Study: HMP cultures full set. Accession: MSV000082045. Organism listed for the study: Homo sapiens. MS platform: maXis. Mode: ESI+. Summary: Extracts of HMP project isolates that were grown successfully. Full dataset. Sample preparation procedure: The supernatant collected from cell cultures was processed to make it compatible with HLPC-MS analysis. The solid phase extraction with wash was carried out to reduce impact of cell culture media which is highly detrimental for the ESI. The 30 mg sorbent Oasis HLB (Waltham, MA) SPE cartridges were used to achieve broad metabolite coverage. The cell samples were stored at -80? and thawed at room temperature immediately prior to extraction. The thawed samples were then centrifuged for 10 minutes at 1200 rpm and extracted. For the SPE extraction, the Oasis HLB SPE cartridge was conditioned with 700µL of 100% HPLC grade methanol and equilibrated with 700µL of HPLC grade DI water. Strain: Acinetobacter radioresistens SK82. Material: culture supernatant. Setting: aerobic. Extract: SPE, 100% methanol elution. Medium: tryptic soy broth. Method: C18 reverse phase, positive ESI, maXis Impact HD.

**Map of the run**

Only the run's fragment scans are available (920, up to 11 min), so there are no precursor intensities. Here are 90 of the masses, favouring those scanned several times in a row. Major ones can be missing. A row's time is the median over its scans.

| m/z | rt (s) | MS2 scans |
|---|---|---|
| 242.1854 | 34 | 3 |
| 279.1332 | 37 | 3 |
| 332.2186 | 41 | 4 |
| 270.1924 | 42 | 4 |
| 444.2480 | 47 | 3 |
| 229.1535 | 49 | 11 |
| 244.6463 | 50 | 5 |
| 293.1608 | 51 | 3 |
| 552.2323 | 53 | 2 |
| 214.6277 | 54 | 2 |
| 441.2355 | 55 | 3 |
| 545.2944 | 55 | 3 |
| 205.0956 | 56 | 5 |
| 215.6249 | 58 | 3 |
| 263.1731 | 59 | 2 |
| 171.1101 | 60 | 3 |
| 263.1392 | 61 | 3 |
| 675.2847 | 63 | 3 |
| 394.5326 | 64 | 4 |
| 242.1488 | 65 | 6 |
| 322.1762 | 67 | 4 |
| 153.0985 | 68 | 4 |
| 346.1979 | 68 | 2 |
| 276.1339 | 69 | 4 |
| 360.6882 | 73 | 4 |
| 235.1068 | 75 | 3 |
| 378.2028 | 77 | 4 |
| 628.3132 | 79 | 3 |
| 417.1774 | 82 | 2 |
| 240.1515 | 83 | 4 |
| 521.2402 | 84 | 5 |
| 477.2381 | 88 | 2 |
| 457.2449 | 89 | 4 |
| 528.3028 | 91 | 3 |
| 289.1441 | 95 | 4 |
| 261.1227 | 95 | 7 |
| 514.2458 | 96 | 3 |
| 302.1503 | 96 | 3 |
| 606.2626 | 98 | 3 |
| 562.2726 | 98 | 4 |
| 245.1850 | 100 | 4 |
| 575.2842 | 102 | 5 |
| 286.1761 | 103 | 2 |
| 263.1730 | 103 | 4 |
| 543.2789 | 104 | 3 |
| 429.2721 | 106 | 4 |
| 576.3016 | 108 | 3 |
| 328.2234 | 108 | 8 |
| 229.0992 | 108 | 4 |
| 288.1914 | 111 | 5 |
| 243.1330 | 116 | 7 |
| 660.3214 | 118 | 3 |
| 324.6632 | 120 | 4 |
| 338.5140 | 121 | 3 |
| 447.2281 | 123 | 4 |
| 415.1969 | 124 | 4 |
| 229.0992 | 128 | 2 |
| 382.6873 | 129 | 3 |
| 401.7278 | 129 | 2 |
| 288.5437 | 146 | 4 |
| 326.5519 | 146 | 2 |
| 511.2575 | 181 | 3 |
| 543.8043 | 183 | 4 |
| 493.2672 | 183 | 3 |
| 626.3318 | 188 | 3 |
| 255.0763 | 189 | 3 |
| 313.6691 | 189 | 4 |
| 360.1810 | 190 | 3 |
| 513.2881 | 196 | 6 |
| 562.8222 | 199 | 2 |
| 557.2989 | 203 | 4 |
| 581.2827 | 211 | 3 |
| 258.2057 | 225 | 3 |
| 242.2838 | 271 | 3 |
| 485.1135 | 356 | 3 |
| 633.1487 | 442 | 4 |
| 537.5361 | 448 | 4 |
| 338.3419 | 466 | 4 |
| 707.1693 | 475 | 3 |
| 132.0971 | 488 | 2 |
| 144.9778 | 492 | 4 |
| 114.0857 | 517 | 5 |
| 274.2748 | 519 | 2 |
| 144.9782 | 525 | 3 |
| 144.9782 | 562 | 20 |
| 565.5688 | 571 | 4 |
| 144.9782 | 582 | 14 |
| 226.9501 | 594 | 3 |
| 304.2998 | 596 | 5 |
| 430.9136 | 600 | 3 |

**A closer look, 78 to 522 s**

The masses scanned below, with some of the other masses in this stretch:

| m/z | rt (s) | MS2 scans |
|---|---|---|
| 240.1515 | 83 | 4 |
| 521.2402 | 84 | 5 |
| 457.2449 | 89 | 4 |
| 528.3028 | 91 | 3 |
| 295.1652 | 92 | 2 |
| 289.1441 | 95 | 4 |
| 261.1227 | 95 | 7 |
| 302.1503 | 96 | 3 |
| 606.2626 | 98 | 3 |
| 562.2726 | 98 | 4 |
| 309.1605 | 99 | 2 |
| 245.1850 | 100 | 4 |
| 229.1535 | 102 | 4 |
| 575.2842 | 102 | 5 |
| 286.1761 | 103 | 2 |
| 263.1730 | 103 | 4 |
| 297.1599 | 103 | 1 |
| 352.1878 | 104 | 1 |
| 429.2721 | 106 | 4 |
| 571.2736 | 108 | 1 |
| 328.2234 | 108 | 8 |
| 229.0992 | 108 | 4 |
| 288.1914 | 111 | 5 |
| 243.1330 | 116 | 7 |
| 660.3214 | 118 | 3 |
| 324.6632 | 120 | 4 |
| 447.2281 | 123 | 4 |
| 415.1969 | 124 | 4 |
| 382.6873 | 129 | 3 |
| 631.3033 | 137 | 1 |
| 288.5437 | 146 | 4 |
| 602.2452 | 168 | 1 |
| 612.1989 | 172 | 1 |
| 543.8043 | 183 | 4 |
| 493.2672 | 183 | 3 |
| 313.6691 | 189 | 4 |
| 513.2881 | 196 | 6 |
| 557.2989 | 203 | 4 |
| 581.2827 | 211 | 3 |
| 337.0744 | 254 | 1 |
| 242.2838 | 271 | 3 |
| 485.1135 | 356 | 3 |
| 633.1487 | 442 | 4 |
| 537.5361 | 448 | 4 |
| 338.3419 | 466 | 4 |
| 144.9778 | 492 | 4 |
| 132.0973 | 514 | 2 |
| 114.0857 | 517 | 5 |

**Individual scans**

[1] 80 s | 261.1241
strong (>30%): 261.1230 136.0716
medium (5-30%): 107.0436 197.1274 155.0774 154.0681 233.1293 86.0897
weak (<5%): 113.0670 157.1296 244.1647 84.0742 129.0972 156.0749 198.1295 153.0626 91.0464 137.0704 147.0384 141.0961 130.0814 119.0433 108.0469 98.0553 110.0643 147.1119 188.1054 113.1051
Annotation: Composition C14H17N2O3+; not identified further. Possibly formed in the source.

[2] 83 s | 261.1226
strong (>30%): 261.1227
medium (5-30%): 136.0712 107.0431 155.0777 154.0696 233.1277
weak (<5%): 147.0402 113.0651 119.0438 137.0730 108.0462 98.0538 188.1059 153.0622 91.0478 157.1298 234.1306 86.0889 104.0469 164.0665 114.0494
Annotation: Composition C14H17N2O3+; not identified further. A better scan would help confirm this.

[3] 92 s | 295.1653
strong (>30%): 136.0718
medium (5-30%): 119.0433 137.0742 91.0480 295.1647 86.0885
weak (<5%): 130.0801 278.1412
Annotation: [M+H]+ of C15H22N2O4; probably H-Tyr-Leu-OH, CC(C)CC(NC(=O)C(N)Cc1ccc(O)cc1)C(=O)O or a near isomer. (p = 0.76). Likely class: Carboxylic acids and derivatives. A better scan would help confirm this.
Structure candidates for C15H22N2O4 [M+H]+, most likely first: H-Tyr-Leu-OH, CC(C)CC(NC(=O)C(N)Cc1ccc(O)cc1)C(=O)O (0.14); H-Tyr-Ile-OH, CCC(C)C(NC(=O)C(N)Cc1ccc(O)cc1)C(=O)O (0.11); none of these (0.75)

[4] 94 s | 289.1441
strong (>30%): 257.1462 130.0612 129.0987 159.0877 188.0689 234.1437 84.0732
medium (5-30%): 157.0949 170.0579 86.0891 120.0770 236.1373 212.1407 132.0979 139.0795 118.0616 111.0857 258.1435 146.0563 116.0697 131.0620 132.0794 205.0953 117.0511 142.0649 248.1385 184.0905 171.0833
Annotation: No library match. Formula: undetermined. By mass alone: 142.0649 C10H8N+.

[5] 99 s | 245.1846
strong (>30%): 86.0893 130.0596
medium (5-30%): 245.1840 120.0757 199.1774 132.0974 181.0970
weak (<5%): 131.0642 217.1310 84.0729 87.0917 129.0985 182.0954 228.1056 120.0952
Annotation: Best ion formula, uncertain: C12H25N2O3+. A better scan would help confirm this. Some main peaks are unassigned, so the spectrum may be mixed.

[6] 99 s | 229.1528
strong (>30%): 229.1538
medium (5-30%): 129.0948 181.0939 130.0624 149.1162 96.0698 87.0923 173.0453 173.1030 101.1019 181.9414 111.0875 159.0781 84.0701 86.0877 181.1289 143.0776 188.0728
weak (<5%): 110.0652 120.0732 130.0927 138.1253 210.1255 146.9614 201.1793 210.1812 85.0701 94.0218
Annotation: Best ion formula, uncertain: C11H21N2O3+. A better scan would help confirm this.

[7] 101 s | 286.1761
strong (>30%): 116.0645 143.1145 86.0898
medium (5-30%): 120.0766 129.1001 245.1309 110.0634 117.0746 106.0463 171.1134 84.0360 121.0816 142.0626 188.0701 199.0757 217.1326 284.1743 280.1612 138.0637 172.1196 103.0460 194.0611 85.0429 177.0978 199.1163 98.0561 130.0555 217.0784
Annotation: Best ion formula, uncertain: C13H24N3O4+. A better scan would help confirm this. Some main peaks are unassigned, so the spectrum may be mixed.

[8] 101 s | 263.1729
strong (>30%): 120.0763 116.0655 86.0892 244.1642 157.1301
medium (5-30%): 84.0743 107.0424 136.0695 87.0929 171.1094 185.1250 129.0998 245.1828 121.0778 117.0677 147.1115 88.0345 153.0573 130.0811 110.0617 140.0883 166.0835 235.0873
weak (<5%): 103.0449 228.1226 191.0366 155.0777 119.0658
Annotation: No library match. Formula: undetermined. Neutral losses: C6H6 to 185.1250. By mass alone: 147.1115 C6H15N2O2+.

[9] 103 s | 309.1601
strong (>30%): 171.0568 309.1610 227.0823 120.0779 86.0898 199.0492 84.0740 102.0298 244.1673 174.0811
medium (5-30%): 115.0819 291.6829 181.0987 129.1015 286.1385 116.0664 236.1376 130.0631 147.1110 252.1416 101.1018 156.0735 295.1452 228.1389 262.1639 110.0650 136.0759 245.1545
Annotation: Best ion formula, uncertain: C19H21N2O2+. Some main peaks are unassigned, so the spectrum may be mixed.

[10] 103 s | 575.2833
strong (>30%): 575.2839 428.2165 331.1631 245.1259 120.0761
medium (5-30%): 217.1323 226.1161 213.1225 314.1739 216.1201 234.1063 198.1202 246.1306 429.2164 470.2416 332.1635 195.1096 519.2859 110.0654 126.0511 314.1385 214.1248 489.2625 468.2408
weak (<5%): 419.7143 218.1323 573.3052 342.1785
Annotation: [M+H]+ of C27H38N6O8; probably NC(=O)CCC(NC(=O)C1CCCN1C(=O)C1CCCN1C(=O)C(N)Cc1ccccc1)C(=O)NC(CO)C(=O)O or a near isomer. (p = 0.70) Likely class: Polypeptides.

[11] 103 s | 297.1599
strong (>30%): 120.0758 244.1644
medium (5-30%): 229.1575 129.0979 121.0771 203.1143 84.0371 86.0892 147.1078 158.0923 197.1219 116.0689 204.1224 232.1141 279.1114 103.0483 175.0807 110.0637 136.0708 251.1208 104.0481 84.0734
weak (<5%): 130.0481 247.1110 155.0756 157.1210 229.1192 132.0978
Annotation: C18H21N2O2+; most likely C18H20N2O2 as [M+H]+. No structure assigned. Some main peaks are unassigned, so the spectrum may be mixed.

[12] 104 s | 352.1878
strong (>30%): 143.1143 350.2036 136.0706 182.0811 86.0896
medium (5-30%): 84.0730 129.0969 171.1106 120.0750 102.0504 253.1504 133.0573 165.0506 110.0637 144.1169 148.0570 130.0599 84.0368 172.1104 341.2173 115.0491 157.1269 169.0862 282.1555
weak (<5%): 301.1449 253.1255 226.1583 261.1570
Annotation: C17H26N3O5+; most likely C17H25N3O5 as [M+H]+. No structure assigned. Some main peaks are unassigned, so the spectrum may be mixed.

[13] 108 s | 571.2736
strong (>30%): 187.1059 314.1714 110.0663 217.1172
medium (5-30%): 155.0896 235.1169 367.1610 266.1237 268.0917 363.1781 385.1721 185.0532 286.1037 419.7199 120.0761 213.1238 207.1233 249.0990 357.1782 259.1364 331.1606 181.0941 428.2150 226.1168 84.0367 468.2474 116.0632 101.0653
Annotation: C24H39N6O10+; most likely C24H38N6O10 as [M+H]+. No structure assigned. A better scan would help confirm this. (p = 0.74)

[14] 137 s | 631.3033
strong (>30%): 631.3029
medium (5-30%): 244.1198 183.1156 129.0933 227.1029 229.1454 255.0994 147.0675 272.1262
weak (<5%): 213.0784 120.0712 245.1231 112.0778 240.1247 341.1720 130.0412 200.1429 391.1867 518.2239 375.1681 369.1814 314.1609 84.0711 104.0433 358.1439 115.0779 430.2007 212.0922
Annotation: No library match. Formula: undetermined.

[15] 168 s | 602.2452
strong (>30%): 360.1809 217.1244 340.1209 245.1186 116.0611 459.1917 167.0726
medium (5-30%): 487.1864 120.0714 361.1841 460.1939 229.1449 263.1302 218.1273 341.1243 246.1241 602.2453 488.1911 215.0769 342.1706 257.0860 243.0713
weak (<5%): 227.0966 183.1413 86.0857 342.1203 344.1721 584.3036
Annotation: Best ion formula, uncertain: C27H40NO14+. (p = 0.58)

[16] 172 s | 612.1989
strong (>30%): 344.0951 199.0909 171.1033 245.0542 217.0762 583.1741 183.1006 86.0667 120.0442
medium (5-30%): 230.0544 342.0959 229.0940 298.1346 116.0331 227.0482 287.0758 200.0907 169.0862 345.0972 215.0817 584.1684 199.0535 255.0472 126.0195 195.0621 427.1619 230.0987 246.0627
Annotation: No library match. Formula: undetermined. Neutral losses: C2H4 to 584.1684. By mass alone: 116.0331 C4H6NO3+.

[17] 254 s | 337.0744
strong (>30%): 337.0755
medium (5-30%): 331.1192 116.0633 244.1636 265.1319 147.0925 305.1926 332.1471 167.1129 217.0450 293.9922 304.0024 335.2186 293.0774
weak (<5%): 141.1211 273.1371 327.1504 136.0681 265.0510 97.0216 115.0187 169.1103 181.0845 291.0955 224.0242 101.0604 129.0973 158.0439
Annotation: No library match. Formula: undetermined. By mass alone: 101.0604 C5H9O2+.

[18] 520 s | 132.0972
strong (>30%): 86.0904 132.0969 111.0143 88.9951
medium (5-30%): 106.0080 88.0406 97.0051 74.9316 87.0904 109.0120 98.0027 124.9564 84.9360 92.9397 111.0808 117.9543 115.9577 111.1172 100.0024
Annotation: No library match. Formula: undetermined. Neutral losses: CH2O2 to 86.0904.

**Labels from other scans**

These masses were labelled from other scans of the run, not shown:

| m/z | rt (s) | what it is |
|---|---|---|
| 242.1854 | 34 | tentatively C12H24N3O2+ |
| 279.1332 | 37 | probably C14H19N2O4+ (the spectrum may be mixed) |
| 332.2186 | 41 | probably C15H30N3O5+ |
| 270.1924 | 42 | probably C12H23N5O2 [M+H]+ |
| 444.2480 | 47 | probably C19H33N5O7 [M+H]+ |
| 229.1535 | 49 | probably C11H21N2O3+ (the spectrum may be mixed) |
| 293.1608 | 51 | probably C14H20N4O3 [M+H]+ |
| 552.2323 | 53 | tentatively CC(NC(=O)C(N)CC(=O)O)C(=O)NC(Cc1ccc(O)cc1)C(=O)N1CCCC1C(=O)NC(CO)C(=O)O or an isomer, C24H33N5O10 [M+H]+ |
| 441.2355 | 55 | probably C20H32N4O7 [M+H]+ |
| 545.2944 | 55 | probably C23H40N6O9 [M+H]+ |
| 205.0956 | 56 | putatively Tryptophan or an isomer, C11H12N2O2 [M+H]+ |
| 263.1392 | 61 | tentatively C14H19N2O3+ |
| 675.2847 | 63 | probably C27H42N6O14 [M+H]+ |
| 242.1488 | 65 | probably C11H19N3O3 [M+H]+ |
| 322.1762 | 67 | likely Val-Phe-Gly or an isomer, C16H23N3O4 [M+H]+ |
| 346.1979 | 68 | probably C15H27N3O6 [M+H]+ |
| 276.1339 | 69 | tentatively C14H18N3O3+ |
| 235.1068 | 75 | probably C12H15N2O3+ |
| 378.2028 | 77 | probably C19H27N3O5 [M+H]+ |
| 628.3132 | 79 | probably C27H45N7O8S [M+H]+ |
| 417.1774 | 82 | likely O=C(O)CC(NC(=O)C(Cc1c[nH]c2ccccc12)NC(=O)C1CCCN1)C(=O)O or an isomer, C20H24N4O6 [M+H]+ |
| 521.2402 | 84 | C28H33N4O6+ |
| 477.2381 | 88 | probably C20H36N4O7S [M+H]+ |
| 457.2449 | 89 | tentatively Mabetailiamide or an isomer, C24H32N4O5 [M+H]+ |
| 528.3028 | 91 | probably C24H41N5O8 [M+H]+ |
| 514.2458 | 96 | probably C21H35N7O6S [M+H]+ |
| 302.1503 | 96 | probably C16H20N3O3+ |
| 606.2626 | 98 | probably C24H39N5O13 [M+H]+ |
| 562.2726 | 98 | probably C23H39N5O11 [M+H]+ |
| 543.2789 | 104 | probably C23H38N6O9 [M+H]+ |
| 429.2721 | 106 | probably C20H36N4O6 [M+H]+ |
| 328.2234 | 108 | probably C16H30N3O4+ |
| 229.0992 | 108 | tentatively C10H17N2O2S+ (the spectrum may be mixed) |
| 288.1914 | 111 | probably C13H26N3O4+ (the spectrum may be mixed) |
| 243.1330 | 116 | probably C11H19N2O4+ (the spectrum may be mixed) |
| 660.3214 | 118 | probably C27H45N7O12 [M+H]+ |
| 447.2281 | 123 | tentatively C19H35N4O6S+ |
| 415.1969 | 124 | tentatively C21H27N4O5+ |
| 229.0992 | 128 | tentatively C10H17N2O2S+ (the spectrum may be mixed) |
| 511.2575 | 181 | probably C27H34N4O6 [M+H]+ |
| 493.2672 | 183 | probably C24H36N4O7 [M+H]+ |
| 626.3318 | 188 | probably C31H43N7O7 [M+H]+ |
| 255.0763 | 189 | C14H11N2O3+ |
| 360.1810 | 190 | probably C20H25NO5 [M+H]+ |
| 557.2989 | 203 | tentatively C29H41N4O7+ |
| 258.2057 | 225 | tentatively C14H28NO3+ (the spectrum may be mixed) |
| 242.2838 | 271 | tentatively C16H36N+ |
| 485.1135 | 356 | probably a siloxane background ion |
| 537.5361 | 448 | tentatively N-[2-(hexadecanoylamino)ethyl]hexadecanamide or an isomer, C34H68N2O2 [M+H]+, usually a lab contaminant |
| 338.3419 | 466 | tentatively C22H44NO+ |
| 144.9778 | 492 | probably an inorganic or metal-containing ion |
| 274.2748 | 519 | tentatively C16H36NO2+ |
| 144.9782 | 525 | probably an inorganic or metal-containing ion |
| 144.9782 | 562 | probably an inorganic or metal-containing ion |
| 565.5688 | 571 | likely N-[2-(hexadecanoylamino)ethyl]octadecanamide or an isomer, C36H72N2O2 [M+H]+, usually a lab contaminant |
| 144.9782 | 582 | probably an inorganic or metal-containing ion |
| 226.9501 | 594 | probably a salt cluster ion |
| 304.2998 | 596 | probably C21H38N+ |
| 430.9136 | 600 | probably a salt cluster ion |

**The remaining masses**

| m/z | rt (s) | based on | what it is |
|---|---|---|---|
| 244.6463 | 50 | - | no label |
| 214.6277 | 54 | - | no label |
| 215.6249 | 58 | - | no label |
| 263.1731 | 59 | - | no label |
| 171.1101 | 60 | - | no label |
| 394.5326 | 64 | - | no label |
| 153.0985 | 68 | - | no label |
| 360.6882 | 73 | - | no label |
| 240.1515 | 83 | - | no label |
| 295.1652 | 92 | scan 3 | likely H-Tyr-Leu-OH or an isomer, C15H22N2O4 [M+H]+ |
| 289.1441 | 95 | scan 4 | no label |
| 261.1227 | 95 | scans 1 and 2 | probably C14H17N2O3+ |
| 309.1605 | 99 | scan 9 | tentatively C19H21N2O2+ (the spectrum may be mixed) |
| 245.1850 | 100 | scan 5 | tentatively C12H25N2O3+ (the spectrum may be mixed) |
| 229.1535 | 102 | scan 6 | tentatively C11H21N2O3+ |
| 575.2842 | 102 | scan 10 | likely NC(=O)CCC(NC(=O)C1CCCN1C(=O)C1CCCN1C(=O)C(N)Cc1ccccc1)C(=O)NC(CO)C(=O)O or an isomer, C27H38N6O8 [M+H]+ |
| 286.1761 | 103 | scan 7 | tentatively C13H24N3O4+ (the spectrum may be mixed) |
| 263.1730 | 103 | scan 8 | no label |
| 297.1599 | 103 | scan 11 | probably C18H20N2O2 [M+H]+ (the spectrum may be mixed) |
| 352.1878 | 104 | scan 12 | probably C17H25N3O5 [M+H]+ (the spectrum may be mixed) |
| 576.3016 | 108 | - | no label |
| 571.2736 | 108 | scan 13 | probably C24H38N6O10 [M+H]+ |
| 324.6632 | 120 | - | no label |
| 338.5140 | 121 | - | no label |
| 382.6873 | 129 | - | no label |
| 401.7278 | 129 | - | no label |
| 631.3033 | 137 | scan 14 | no label |
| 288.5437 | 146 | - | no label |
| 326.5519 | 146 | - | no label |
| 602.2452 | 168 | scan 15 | tentatively C27H40NO14+ |
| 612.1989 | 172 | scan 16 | no label |
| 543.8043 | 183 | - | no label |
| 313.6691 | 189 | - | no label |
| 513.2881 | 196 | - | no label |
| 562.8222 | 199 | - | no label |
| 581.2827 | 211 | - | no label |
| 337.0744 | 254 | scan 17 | no label |
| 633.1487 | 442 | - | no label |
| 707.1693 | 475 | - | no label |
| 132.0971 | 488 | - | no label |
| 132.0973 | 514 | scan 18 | no label |
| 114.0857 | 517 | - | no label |